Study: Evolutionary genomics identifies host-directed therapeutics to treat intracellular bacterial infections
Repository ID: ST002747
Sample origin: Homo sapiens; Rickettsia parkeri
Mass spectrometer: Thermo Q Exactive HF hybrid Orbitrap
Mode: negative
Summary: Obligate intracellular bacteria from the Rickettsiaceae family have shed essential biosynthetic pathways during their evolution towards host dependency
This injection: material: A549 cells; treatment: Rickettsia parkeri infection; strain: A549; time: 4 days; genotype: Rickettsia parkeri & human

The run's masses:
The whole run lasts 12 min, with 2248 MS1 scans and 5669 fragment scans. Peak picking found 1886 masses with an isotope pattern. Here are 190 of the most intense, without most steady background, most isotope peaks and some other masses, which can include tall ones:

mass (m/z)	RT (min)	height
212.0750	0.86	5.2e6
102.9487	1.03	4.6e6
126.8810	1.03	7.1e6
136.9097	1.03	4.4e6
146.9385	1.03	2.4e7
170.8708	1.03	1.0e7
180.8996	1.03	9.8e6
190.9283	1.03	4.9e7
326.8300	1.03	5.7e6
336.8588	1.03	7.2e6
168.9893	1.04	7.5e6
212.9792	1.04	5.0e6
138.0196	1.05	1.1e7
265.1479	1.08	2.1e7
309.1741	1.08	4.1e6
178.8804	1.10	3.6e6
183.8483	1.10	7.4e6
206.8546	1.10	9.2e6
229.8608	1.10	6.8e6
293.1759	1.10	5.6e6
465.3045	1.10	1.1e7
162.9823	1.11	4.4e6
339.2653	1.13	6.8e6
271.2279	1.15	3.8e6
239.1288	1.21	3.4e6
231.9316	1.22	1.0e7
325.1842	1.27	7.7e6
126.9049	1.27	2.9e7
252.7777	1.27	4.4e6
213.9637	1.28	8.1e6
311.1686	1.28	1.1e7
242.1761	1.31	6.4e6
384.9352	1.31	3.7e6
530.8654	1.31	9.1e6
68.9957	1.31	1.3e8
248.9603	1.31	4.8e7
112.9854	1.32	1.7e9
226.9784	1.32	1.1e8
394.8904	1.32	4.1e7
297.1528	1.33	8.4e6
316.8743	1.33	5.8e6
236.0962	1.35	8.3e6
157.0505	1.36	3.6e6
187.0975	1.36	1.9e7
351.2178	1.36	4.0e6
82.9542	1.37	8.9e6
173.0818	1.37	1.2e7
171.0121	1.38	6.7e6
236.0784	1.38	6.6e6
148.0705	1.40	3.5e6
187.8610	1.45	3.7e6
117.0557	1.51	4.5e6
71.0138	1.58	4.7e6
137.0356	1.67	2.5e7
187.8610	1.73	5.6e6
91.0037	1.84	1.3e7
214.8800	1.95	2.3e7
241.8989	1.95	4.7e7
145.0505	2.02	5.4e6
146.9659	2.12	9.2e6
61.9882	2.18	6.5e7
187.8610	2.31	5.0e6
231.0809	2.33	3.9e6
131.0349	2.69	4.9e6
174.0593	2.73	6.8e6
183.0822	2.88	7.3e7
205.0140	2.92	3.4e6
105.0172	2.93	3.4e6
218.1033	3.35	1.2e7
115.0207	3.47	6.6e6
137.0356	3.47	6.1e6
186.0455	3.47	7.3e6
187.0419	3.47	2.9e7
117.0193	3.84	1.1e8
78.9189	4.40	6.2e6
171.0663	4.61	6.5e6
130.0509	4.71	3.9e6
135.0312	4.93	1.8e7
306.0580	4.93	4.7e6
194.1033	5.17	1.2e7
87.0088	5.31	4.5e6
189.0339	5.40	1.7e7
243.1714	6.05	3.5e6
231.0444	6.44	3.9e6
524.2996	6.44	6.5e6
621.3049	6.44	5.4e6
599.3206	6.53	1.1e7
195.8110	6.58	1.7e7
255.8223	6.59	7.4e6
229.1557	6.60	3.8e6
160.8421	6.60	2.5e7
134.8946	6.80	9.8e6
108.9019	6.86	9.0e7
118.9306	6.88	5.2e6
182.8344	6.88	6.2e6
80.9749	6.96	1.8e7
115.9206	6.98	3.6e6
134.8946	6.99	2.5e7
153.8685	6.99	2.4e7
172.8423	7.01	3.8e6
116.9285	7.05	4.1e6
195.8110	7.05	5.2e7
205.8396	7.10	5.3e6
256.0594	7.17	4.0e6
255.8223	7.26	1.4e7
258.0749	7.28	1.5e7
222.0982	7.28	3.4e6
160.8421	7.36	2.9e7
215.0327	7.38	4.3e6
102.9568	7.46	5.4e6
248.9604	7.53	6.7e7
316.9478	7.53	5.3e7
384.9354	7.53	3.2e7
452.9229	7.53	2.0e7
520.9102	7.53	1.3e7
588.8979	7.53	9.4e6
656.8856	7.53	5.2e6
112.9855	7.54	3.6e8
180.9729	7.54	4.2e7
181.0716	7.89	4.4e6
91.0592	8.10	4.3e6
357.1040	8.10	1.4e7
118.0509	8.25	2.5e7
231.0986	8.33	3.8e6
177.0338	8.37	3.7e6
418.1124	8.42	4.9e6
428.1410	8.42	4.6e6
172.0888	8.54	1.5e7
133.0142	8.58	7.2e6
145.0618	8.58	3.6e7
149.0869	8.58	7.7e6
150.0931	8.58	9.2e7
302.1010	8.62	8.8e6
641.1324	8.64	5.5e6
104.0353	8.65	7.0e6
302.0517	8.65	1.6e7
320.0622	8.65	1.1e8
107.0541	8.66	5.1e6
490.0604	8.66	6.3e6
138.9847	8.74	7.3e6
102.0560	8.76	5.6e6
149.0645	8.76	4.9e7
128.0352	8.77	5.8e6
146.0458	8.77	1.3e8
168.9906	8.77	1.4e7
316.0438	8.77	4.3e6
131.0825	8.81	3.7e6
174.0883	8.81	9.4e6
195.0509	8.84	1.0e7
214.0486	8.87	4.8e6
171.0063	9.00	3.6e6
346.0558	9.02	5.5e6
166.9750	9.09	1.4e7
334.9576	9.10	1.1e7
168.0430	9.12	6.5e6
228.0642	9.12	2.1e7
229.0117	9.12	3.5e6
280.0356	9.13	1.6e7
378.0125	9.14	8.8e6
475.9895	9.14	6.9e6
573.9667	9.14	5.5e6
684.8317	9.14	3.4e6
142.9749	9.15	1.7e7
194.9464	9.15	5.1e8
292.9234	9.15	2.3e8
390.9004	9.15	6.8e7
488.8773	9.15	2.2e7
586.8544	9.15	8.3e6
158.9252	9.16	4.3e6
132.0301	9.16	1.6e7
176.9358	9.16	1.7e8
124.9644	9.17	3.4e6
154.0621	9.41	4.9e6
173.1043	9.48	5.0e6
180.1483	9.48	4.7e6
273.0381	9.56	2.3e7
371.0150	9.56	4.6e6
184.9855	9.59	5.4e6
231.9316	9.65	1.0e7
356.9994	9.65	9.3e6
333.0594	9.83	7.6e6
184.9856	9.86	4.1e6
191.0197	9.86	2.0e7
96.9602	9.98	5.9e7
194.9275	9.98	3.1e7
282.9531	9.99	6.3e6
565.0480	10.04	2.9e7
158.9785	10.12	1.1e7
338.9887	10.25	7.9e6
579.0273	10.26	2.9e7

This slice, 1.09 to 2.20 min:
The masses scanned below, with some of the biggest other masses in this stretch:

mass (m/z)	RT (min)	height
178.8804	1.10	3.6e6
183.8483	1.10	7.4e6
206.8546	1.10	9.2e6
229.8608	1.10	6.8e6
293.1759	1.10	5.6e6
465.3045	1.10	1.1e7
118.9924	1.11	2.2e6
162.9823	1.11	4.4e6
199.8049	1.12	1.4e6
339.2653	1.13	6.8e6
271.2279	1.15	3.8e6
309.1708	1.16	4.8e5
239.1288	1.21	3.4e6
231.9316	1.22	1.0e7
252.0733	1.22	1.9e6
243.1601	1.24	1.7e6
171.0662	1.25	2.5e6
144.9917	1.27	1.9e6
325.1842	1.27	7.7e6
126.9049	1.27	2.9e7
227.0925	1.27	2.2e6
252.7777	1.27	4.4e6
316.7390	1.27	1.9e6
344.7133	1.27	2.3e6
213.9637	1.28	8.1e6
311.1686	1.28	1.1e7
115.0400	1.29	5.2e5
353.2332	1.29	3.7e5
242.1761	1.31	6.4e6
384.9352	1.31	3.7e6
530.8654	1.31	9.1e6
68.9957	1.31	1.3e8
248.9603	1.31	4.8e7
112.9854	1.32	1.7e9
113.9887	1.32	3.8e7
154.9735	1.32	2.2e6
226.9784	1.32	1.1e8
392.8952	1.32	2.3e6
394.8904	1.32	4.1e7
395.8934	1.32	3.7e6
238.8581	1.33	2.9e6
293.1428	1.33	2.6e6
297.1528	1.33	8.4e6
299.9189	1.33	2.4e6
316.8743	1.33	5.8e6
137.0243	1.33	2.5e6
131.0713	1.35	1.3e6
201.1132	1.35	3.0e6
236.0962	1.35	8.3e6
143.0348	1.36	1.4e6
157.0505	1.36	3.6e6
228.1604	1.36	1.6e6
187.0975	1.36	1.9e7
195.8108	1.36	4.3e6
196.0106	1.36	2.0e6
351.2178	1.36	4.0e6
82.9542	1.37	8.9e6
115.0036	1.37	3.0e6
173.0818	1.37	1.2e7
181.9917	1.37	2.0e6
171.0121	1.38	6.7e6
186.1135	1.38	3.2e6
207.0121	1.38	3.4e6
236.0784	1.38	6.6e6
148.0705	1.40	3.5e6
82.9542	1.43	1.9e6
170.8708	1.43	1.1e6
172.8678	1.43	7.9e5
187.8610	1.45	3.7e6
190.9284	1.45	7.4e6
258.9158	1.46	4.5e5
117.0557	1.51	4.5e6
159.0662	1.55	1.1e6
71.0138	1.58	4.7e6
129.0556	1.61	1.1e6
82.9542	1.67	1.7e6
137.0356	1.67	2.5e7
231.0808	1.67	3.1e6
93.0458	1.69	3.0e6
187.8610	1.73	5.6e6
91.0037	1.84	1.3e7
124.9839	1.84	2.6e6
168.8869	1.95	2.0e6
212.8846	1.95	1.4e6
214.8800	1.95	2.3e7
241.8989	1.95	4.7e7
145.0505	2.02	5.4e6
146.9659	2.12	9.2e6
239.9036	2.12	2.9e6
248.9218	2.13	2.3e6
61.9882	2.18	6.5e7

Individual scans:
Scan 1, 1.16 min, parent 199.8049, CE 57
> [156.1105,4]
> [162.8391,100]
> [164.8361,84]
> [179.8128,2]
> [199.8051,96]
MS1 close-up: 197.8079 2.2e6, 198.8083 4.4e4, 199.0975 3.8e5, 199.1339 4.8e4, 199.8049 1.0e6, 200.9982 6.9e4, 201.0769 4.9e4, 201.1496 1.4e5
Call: Reads as inorganic or metal-containing ion.

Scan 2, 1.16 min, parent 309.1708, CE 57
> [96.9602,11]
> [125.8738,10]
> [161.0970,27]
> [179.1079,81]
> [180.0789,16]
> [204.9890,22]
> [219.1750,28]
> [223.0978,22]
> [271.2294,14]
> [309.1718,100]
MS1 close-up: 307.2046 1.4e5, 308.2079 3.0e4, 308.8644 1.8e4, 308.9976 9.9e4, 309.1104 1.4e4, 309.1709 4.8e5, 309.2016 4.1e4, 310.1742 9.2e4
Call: Tentative composition C17H25O5-.
Annotated peaks:
  309.1718 C17H25O5- (precursor)
  223.0978 C12H15O4- (C5H10O lost)
  219.1750 C15H23O- (C2H2O4 lost)
  180.0789 C10H12O3-•
  179.1079 C11H15O2-
  161.0970 C11H13O-

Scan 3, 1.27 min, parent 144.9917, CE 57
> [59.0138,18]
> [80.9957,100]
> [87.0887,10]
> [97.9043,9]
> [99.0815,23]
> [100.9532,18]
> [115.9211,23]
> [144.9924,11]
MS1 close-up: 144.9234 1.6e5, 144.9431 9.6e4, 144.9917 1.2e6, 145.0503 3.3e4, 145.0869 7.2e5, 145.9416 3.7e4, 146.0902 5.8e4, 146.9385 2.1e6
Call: Ion C3HF4O2-, likely [M-H]- of C3H2F4O2; structure open.
Annotated peaks:
  144.9924 C3HF4O2- (precursor)
  80.9957 C2F3- (CHFO2 lost)
Ranked candidates for C3H2F4O2 [M-H]-:
  Flupropanate, O=C(O)C(F)(F)C(F)F 0.34
  2,3,3,3-tetrafluoropropanoic acid, O=C(O)C(F)C(F)(F)F 0.27
  other 0.39

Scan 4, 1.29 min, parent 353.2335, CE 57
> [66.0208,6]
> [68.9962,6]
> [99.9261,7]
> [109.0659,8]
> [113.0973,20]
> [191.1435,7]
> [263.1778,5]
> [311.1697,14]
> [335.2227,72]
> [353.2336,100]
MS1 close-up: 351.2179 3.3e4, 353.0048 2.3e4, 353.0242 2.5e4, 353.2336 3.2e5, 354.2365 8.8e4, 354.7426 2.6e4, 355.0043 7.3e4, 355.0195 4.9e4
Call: Ion C20H33O5-, likely [M-H]- of C20H34O5; structure open.
Annotated peaks:
  353.2336 C20H33O5- (precursor)
  335.2227 C20H31O4- (H2O lost)
  191.1435 C13H19O-
  113.0973 C7H13O-
  109.0659 C7H9O-

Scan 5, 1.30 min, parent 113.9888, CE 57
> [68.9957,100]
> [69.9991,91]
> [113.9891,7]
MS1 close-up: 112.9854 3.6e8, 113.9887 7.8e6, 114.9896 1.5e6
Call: [M-H]- of C2HF3O2; best candidate, uncertain: Trifluoroacetic acid, O=C(O)C(F)(F)F. Class: Carboxylic acids and derivatives. What was isolated is the M+1 isotope of that ion.

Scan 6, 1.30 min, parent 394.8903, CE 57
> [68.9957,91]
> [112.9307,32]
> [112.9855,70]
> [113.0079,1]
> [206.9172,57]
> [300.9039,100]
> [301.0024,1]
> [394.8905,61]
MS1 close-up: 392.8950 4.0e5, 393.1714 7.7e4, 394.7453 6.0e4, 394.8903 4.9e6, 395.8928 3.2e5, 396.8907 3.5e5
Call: Reads as inorganic or metal-containing ion.

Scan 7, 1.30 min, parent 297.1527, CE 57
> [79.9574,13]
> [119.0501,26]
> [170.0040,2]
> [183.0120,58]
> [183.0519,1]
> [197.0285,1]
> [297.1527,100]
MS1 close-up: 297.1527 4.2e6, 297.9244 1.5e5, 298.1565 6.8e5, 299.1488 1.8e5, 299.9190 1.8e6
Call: Tentatively 4-decan-3-ylbenzenesulfonic acid, CCCCCCCC(CC)c1ccc(S(=O)(=O)O)cc1 or a related isomer (C16H26O3S, [M-H]-). Class: Benzene and substituted derivatives.
Annotated peaks:
  297.1527 C16H25O3S- (precursor)
  183.0120 C8H7O3S-
  119.0501 C8H7O-
Ranked candidates for C16H26O3S [M-H]-:
  4-decan-3-ylbenzenesulfonic acid, CCCCCCCC(CC)c1ccc(S(=O)(=O)O)cc1 0.26
  4-decan-5-ylbenzenesulfonic acid, CCCCCC(CCCC)c1ccc(S(=O)(=O)O)cc1 0.13
  C10-LAS, CCCCCCC(CCC)c1ccc(S(=O)(=O)O)cc1 0.10
  4-decan-2-ylbenzenesulfonic acid, CCCCCCCCC(C)c1ccc(S(=O)(=O)O)cc1 0.09
  other 0.42

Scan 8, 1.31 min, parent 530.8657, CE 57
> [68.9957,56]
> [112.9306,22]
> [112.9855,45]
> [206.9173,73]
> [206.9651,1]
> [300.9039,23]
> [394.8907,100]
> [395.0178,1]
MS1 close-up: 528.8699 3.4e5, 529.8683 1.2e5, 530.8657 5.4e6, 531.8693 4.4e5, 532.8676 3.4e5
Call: Reads as inorganic or metal-containing ion.

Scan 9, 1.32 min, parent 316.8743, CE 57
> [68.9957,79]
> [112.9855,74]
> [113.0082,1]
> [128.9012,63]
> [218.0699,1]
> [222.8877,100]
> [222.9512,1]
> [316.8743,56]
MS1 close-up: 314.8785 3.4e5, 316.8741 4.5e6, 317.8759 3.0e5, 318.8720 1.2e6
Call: Reads as inorganic or metal-containing ion.

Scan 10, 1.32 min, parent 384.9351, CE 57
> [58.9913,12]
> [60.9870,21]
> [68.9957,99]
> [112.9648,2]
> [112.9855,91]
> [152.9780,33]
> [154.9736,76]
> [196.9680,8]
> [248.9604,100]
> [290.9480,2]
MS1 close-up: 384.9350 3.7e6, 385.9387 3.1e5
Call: Reads as inorganic or metal-containing ion.

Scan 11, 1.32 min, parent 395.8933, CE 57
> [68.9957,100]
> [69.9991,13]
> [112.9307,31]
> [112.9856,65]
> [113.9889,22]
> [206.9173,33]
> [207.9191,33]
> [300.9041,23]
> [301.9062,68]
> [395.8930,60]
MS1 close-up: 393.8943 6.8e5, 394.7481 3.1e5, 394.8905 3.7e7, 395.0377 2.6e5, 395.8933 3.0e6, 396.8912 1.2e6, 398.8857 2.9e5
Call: Reads as inorganic or metal-containing ion.

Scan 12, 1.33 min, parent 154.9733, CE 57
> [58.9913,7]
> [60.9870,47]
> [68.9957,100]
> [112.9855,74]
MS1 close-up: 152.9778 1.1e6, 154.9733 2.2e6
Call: Reads as inorganic or metal-containing ion. This scan alone may not settle the call.

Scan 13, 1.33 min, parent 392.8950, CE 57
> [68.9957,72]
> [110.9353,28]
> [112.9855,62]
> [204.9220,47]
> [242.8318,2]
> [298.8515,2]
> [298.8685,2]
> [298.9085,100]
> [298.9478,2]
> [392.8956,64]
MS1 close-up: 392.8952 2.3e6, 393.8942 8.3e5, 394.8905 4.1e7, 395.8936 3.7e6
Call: Reads as inorganic or metal-containing ion.

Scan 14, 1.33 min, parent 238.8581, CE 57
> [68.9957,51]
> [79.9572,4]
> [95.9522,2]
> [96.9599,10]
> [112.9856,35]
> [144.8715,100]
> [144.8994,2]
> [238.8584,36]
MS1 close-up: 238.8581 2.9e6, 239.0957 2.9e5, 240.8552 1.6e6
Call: Reads as inorganic or metal-containing ion.

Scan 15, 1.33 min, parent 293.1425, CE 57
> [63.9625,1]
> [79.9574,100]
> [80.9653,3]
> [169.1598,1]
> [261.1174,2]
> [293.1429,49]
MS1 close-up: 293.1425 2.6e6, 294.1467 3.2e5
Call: Ion C13H25O5S-, likely [M-H]- of C13H26O5S; structure open.
Ranked candidates for C13H26O5S [M-H]-:
  1-methoxy-1-oxododecane-2-sulfonic acid, CCCCCCCCCCC(C(=O)OC)S(=O)(=O)O 0.22
  12-methoxy-12-oxododecane-4-sulfonic acid, CCCC(CCCCCCCC(=O)OC)S(=O)(=O)O 0.09
  12-methoxy-12-oxododecane-5-sulfonic acid, CCCCC(CCCCCCC(=O)OC)S(=O)(=O)O 0.04
  CCCCOC1OC(CS(=O)(=O)O)C(C)C(C)C1C 0.03
  other 0.62

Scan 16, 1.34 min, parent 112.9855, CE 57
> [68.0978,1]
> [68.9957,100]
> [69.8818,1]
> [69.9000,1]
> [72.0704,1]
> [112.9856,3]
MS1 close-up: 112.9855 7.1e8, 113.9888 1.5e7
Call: [M-H]- of C2HF3O2; best candidate, uncertain: Trifluoroacetic acid, O=C(O)C(F)(F)F. Class: Carboxylic acids and derivatives.
Annotated peaks:
  112.9856 C2F3O2- (precursor)
  68.9957 CF3- (CO2 lost)
Ranked candidates for C2HF3O2 [M-H]-:
  Trifluoroacetic acid, O=C(O)C(F)(F)F 0.56
  2,2-difluoro-2-hydroxyacetyl fluoride, O=C(F)C(O)(F)F 0.09
  3,3,4-trifluorodioxetane, FC1OOC1(F)F 0.04
  other 0.31

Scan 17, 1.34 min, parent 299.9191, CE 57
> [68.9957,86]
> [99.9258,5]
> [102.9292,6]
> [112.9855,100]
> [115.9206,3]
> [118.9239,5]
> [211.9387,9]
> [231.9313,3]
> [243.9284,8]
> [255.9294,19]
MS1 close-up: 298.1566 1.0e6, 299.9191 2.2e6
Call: Reads as inorganic or metal-containing ion.

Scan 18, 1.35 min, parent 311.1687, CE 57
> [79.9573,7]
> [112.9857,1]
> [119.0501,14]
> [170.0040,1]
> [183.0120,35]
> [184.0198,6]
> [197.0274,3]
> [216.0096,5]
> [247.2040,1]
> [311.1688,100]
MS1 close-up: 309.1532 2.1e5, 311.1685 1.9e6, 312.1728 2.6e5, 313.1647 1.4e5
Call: Composition C17H27O3S-; not identified further. Class: Benzene and substituted derivatives.
Annotated peaks:
  311.1688 C17H27O3S- (precursor)
  197.0274 C9H9O3S-
  184.0198 C8H8O3S-•
  183.0120 C8H7O3S-
  119.0501 C8H7O-

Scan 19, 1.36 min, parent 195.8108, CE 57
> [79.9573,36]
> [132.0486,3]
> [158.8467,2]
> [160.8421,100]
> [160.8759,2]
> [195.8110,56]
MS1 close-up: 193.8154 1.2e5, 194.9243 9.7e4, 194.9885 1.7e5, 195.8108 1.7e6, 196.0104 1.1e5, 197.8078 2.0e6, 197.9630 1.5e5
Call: Reads as inorganic or metal-containing ion.

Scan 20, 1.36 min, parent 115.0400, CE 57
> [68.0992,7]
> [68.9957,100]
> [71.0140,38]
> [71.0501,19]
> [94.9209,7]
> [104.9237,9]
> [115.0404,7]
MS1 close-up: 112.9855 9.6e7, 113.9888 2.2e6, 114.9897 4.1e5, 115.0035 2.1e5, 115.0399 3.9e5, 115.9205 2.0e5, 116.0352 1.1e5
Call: Tentative composition C5H7O3-. Some main peaks are unassigned, so the spectrum may be mixed. The spectrum may be mixed.

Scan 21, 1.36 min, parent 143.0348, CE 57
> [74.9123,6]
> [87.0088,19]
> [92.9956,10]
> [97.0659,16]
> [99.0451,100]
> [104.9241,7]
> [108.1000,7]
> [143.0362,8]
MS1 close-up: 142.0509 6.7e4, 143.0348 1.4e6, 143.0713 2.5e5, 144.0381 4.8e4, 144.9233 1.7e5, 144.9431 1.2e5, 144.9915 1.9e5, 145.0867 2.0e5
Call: Ion C6H7O4-, likely [M-H]- of C6H8O4; structure open. This scan alone may not settle the call.
Annotated peaks:
  143.0362 C6H7O4- (precursor)
  99.0451 C5H7O2- (CO2 lost)
  87.0088 C3H3O3- (C3H4O lost)
Ranked candidates for C6H8O4 [M-H]-:
  3-Methylglutaconic acid, CC(=CC(=O)O)CC(=O)O 0.25
  Lactide, CC1OC(=O)C(C)OC1=O 0.07
  Dihydromuconic acid, O=C(O)CC=CCC(=O)O 0.07
  1,1-Cyclobutanedicarboxylic acid, O=C(O)C1(C(=O)O)CCC1 0.05
  other 0.56

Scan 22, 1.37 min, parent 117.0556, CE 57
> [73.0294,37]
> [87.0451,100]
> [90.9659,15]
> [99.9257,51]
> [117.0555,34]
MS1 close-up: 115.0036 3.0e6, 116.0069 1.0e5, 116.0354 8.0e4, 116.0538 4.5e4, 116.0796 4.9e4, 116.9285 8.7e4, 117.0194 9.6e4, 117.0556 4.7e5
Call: Composition C5H9O3-; not identified further. Class: Organooxygen compounds.
Annotated peaks:
  117.0555 C5H9O3- (precursor)
  87.0451 C4H7O2- (CH2O lost)
  73.0294 C3H5O2- (C2H4O lost)

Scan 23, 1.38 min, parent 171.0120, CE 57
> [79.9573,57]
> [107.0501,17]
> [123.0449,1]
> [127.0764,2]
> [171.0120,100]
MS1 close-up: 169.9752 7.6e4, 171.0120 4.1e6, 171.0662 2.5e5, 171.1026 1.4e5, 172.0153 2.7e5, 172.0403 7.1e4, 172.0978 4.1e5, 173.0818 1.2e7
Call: Likely p-Toluenesulfonic acid, Cc1ccc(S(=O)(=O)O)cc1 (C7H8O3S, [M-H]-). Class: Benzene and substituted derivatives.
Annotated peaks:
  171.0120 C7H7O3S- (precursor)
  107.0501 C7H7O- (O2S lost)
Ranked candidates for C7H8O3S [M-H]-:
  p-Toluenesulfonic acid, Cc1ccc(S(=O)(=O)O)cc1 0.88
  2-Methylbenzenesulfonic acid, Cc1ccccc1S(=O)(=O)O 0.05
  other 0.07

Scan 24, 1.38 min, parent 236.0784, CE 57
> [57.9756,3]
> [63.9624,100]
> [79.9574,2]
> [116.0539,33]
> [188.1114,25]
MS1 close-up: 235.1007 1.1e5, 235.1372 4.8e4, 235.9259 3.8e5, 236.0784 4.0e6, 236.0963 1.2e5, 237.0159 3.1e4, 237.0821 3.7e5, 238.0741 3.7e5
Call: Tentative composition C9H18NO2S2-.
Annotated peaks:
  188.1114 C9H18NOS- (OS lost)
  116.0539 C5H10NS-
Ranked candidates for C9H19NO2S2 [M-H]-:
  CCCCN(CCCC)C(=S)S(=O)O (in silico) 0.14
  other 0.86

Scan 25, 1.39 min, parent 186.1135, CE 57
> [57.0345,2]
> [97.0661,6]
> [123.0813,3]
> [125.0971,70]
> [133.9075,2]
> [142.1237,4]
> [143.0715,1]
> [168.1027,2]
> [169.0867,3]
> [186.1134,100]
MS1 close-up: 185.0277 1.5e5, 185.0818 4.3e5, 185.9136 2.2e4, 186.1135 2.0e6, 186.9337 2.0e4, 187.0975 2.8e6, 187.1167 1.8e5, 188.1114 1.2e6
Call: [M-H]- of C9H17NO3; best candidate, uncertain: 9-amino-9-oxononanoic acid, NC(=O)CCCCCCCC(=O)O.
Annotated peaks:
  186.1134 C9H16NO3- (precursor)
  169.0867 C9H13O3- (NH3 lost)
  142.1237 C8H16NO- (CO2 lost)
  125.0971 C8H13O- (CH3NO2 lost)
  123.0813 C8H11O- (CH5NO2 lost)
  97.0661 C6H9O- (C3H7NO2 lost)
Ranked candidates for C9H17NO3 [M-H]-:
  9-amino-9-oxononanoic acid, NC(=O)CCCCCCCC(=O)O 0.60
  8-amino-2-methyl-8-oxooctanoic acid, CC(CCCCCC(N)=O)C(=O)O 0.04
  other 0.36

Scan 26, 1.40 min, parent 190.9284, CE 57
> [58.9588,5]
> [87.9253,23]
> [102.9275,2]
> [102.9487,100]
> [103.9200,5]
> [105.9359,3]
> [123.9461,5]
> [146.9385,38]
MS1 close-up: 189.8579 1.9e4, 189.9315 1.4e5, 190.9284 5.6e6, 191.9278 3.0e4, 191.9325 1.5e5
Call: Reads as inorganic or metal-containing ion.

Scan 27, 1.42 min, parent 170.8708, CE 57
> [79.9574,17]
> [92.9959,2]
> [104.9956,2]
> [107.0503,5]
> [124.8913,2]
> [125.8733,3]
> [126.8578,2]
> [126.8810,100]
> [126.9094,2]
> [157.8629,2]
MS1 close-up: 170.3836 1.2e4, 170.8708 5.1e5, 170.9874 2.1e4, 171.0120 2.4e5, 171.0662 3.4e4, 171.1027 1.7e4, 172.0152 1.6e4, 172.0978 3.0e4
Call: Reads as inorganic or metal-containing ion.

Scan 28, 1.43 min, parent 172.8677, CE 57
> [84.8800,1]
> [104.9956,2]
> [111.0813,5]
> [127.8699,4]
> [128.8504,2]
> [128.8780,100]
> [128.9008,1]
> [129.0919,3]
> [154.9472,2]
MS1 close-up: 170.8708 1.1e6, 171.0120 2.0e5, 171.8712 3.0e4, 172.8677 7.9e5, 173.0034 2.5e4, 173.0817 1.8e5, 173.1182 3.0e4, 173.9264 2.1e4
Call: Reads as inorganic or metal-containing ion.

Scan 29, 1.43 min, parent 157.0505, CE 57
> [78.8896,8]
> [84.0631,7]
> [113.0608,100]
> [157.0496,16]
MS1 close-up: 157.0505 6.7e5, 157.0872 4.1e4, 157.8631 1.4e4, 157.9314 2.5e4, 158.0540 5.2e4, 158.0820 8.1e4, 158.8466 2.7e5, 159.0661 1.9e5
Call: Ion C7H9O4-, likely [M-H]- of C7H10O4; structure open.
Annotated peaks:
  157.0496 C7H9O4- (precursor)
  113.0608 C6H9O2- (CO2 lost)
Ranked candidates for C7H10O4 [M-H]-:
  1,3-dimethylcyclopropane-1,2-dicarboxylic acid, CC1C(C(=O)O)C1(C)C(=O)O 0.07
  2-ethylpent-2-enedioic acid, CCC(=CCC(=O)O)C(=O)O 0.06
  other 0.87

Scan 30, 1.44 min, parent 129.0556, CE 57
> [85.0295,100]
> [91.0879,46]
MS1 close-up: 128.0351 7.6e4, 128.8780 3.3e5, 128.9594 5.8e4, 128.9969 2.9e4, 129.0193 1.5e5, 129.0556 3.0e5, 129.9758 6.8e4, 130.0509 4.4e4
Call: Composition C6H9O3-; not identified further. This scan alone may not settle the call. The spectrum may be mixed.
Annotated peaks:
  85.0295 C4H5O2- (C2H4O lost)

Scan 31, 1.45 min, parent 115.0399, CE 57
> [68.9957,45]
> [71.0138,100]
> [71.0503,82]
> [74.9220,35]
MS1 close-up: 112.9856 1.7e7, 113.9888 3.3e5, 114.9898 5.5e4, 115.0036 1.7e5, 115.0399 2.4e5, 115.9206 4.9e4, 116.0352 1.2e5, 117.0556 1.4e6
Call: Ion C5H7O3-, likely [M-H]- of C5H8O3; structure open.
Annotated peaks:
  71.0503 C4H7O- (CO2 lost)
  71.0138 C3H3O2- (C2H4O lost)

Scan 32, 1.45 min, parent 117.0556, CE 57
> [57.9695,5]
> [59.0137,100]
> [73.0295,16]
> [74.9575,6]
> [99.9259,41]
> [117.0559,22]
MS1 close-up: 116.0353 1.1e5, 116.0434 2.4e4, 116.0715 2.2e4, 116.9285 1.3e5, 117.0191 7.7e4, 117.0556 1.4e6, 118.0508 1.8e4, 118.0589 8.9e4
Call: Composition C5H9O3-; not identified further.
Annotated peaks:
  117.0559 C5H9O3- (precursor)
  73.0295 C3H5O2- (C2H4O lost)
  59.0137 C2H3O2- (C3H6O lost)

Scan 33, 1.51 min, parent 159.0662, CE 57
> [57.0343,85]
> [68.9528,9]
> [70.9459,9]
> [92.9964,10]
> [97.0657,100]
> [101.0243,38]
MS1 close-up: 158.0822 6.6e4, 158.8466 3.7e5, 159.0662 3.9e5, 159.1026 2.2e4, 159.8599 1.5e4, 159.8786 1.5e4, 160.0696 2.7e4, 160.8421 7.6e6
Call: Composition C7H11O4-; not identified further.
Annotated peaks:
  101.0243 C4H5O3- (C3H6O lost)
  97.0657 C6H9O- (CH2O3 lost)
  57.0343 C3H5O-

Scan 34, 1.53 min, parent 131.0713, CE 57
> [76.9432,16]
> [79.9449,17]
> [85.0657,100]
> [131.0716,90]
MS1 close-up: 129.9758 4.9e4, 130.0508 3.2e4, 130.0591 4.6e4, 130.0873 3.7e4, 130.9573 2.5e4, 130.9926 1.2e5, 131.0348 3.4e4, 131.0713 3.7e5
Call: Composition C6H11O3-; not identified further.
Annotated peaks:
  131.0716 C6H11O3- (precursor)
  85.0657 C5H9O- (CH2O2 lost)

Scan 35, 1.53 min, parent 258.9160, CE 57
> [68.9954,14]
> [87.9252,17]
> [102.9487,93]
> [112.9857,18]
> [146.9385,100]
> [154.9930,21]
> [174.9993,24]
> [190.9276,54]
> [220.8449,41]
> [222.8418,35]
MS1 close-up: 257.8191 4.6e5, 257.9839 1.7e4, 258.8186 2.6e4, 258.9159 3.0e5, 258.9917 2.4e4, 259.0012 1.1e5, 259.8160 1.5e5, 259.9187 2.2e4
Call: Reads as inorganic or metal-containing ion.

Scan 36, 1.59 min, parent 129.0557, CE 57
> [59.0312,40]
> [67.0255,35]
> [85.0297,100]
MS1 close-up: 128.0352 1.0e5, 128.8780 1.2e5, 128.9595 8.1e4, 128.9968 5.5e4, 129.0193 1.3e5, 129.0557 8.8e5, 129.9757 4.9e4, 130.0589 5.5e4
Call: Composition C6H9O3-; not identified further.
Annotated peaks:
  85.0297 C4H5O2- (C2H4O lost)

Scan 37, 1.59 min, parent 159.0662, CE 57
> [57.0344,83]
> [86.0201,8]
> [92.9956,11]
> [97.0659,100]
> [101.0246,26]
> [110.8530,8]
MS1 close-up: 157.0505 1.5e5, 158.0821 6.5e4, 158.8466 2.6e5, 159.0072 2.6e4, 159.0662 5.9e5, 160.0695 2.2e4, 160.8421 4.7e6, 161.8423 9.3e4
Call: Composition C7H11O4-; not identified further.
Annotated peaks:
  101.0246 C4H5O3- (C3H6O lost)
  97.0659 C6H9O- (CH2O3 lost)
  57.0344 C3H5O-

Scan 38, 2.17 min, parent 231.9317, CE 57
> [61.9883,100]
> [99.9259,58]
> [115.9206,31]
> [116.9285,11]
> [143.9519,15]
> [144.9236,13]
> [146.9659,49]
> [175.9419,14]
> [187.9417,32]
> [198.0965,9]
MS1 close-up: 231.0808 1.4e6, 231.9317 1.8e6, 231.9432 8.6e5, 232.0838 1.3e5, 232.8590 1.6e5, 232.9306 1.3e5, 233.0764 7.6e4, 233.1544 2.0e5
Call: Reads as inorganic or metal-containing ion.

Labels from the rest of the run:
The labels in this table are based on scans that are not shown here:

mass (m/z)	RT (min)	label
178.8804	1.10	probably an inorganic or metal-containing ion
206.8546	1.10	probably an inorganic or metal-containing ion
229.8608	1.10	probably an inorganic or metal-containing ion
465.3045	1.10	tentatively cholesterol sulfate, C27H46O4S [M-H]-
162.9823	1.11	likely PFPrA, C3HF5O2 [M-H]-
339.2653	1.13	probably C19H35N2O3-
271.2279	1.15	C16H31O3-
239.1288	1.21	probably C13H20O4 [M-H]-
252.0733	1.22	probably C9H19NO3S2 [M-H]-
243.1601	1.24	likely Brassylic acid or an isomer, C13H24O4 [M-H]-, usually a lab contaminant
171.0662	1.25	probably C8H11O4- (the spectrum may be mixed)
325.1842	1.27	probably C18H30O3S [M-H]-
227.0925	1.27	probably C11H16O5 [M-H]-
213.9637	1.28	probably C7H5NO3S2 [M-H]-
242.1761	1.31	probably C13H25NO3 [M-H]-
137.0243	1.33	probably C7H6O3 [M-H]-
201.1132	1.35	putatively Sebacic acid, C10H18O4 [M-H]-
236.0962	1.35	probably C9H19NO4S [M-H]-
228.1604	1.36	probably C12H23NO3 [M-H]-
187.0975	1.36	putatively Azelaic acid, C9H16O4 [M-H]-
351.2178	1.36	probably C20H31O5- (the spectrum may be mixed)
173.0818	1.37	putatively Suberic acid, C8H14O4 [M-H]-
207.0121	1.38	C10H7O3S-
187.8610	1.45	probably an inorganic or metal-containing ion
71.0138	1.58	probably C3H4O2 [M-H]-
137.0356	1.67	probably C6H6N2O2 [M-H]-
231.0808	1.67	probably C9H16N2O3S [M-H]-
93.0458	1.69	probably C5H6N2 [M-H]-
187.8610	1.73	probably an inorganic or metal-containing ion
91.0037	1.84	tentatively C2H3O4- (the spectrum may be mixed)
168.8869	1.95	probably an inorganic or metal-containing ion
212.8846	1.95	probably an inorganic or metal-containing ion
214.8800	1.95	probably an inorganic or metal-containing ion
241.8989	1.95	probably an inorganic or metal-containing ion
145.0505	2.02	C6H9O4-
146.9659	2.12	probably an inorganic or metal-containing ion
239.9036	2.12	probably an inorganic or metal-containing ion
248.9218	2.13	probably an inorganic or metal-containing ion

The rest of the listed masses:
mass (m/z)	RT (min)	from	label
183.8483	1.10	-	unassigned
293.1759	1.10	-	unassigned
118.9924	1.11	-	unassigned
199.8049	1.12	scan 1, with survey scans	probably an isotope peak of 197.8079
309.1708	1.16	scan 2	tentatively C17H25O5-
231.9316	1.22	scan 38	probably an inorganic or metal-containing ion
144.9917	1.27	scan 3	probably C3H2F4O2 [M-H]-
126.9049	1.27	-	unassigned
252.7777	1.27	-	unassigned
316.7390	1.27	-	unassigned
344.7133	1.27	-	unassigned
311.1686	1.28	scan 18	C17H27O3S-
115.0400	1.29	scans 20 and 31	probably C5H8O3 [M-H]-
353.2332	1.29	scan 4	probably C20H34O5 [M-H]-
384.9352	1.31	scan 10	probably an inorganic or metal-containing ion
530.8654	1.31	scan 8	probably an inorganic or metal-containing ion
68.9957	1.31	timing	probably an in-source fragment of the molecule that gives 112.9854 (tentatively Trifluoroacetic acid), usually a lab contaminant
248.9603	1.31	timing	probably [2M+Na-2H]- of the molecule that gives 112.9854 (tentatively Trifluoroacetic acid), usually a lab contaminant
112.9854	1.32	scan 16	tentatively Trifluoroacetic acid, C2HF3O2 [M-H]-, usually a lab contaminant
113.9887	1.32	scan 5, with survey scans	probably an isotope peak of 112.9854
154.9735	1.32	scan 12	probably an inorganic or metal-containing ion
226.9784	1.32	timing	probably [2M-H]- of the molecule that gives 112.9854 (tentatively Trifluoroacetic acid), usually a lab contaminant
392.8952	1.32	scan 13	probably an inorganic or metal-containing ion
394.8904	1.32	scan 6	probably an inorganic or metal-containing ion
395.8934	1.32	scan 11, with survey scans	probably an isotope peak of 394.8904
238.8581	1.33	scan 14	probably an inorganic or metal-containing ion
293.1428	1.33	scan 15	probably C13H26O5S [M-H]-
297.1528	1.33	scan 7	tentatively 4-decan-3-ylbenzenesulfonic acid or an isomer, C16H26O3S [M-H]-, usually a lab contaminant
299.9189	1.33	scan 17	probably an inorganic or metal-containing ion
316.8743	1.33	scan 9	probably an inorganic or metal-containing ion
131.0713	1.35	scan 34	C6H11O3-
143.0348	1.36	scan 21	probably C6H8O4 [M-H]-
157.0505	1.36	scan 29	probably C7H10O4 [M-H]-
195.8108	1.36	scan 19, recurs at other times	probably an inorganic or metal-containing ion (perhaps background, or a peak's tail)
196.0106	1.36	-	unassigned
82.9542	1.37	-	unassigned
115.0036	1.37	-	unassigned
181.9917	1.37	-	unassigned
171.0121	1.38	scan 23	likely p-Toluenesulfonic acid, C7H8O3S [M-H]-, usually a lab contaminant
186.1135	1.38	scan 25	tentatively 9-amino-9-oxononanoic acid, C9H17NO3 [M-H]-
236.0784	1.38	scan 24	tentatively C9H18NO2S2-
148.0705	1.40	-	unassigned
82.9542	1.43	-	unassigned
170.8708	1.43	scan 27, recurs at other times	probably an inorganic or metal-containing ion (perhaps background, or a peak's tail)
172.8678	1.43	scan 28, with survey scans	probably an isotope peak of 170.8708
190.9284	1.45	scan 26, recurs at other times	probably an inorganic or metal-containing ion (perhaps background, or a peak's tail)
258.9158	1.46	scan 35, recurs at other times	probably an inorganic or metal-containing ion (perhaps background, or a peak's tail)
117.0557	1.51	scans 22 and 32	C5H9O3-
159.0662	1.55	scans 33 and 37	C7H11O4-
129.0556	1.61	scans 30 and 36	probably C6H9O3- (the spectrum may be mixed)
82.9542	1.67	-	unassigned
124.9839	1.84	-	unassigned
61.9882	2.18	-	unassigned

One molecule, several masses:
- At 1.32 min, 4 masses probably come from one molecule, tentatively Trifluoroacetic acid (C2HF3O2), usually a lab contaminant: 112.9854 [M-H]-, 226.9784 [2M-H]-, 248.9603 [2M+Na-2H]- and 68.9957 fragment.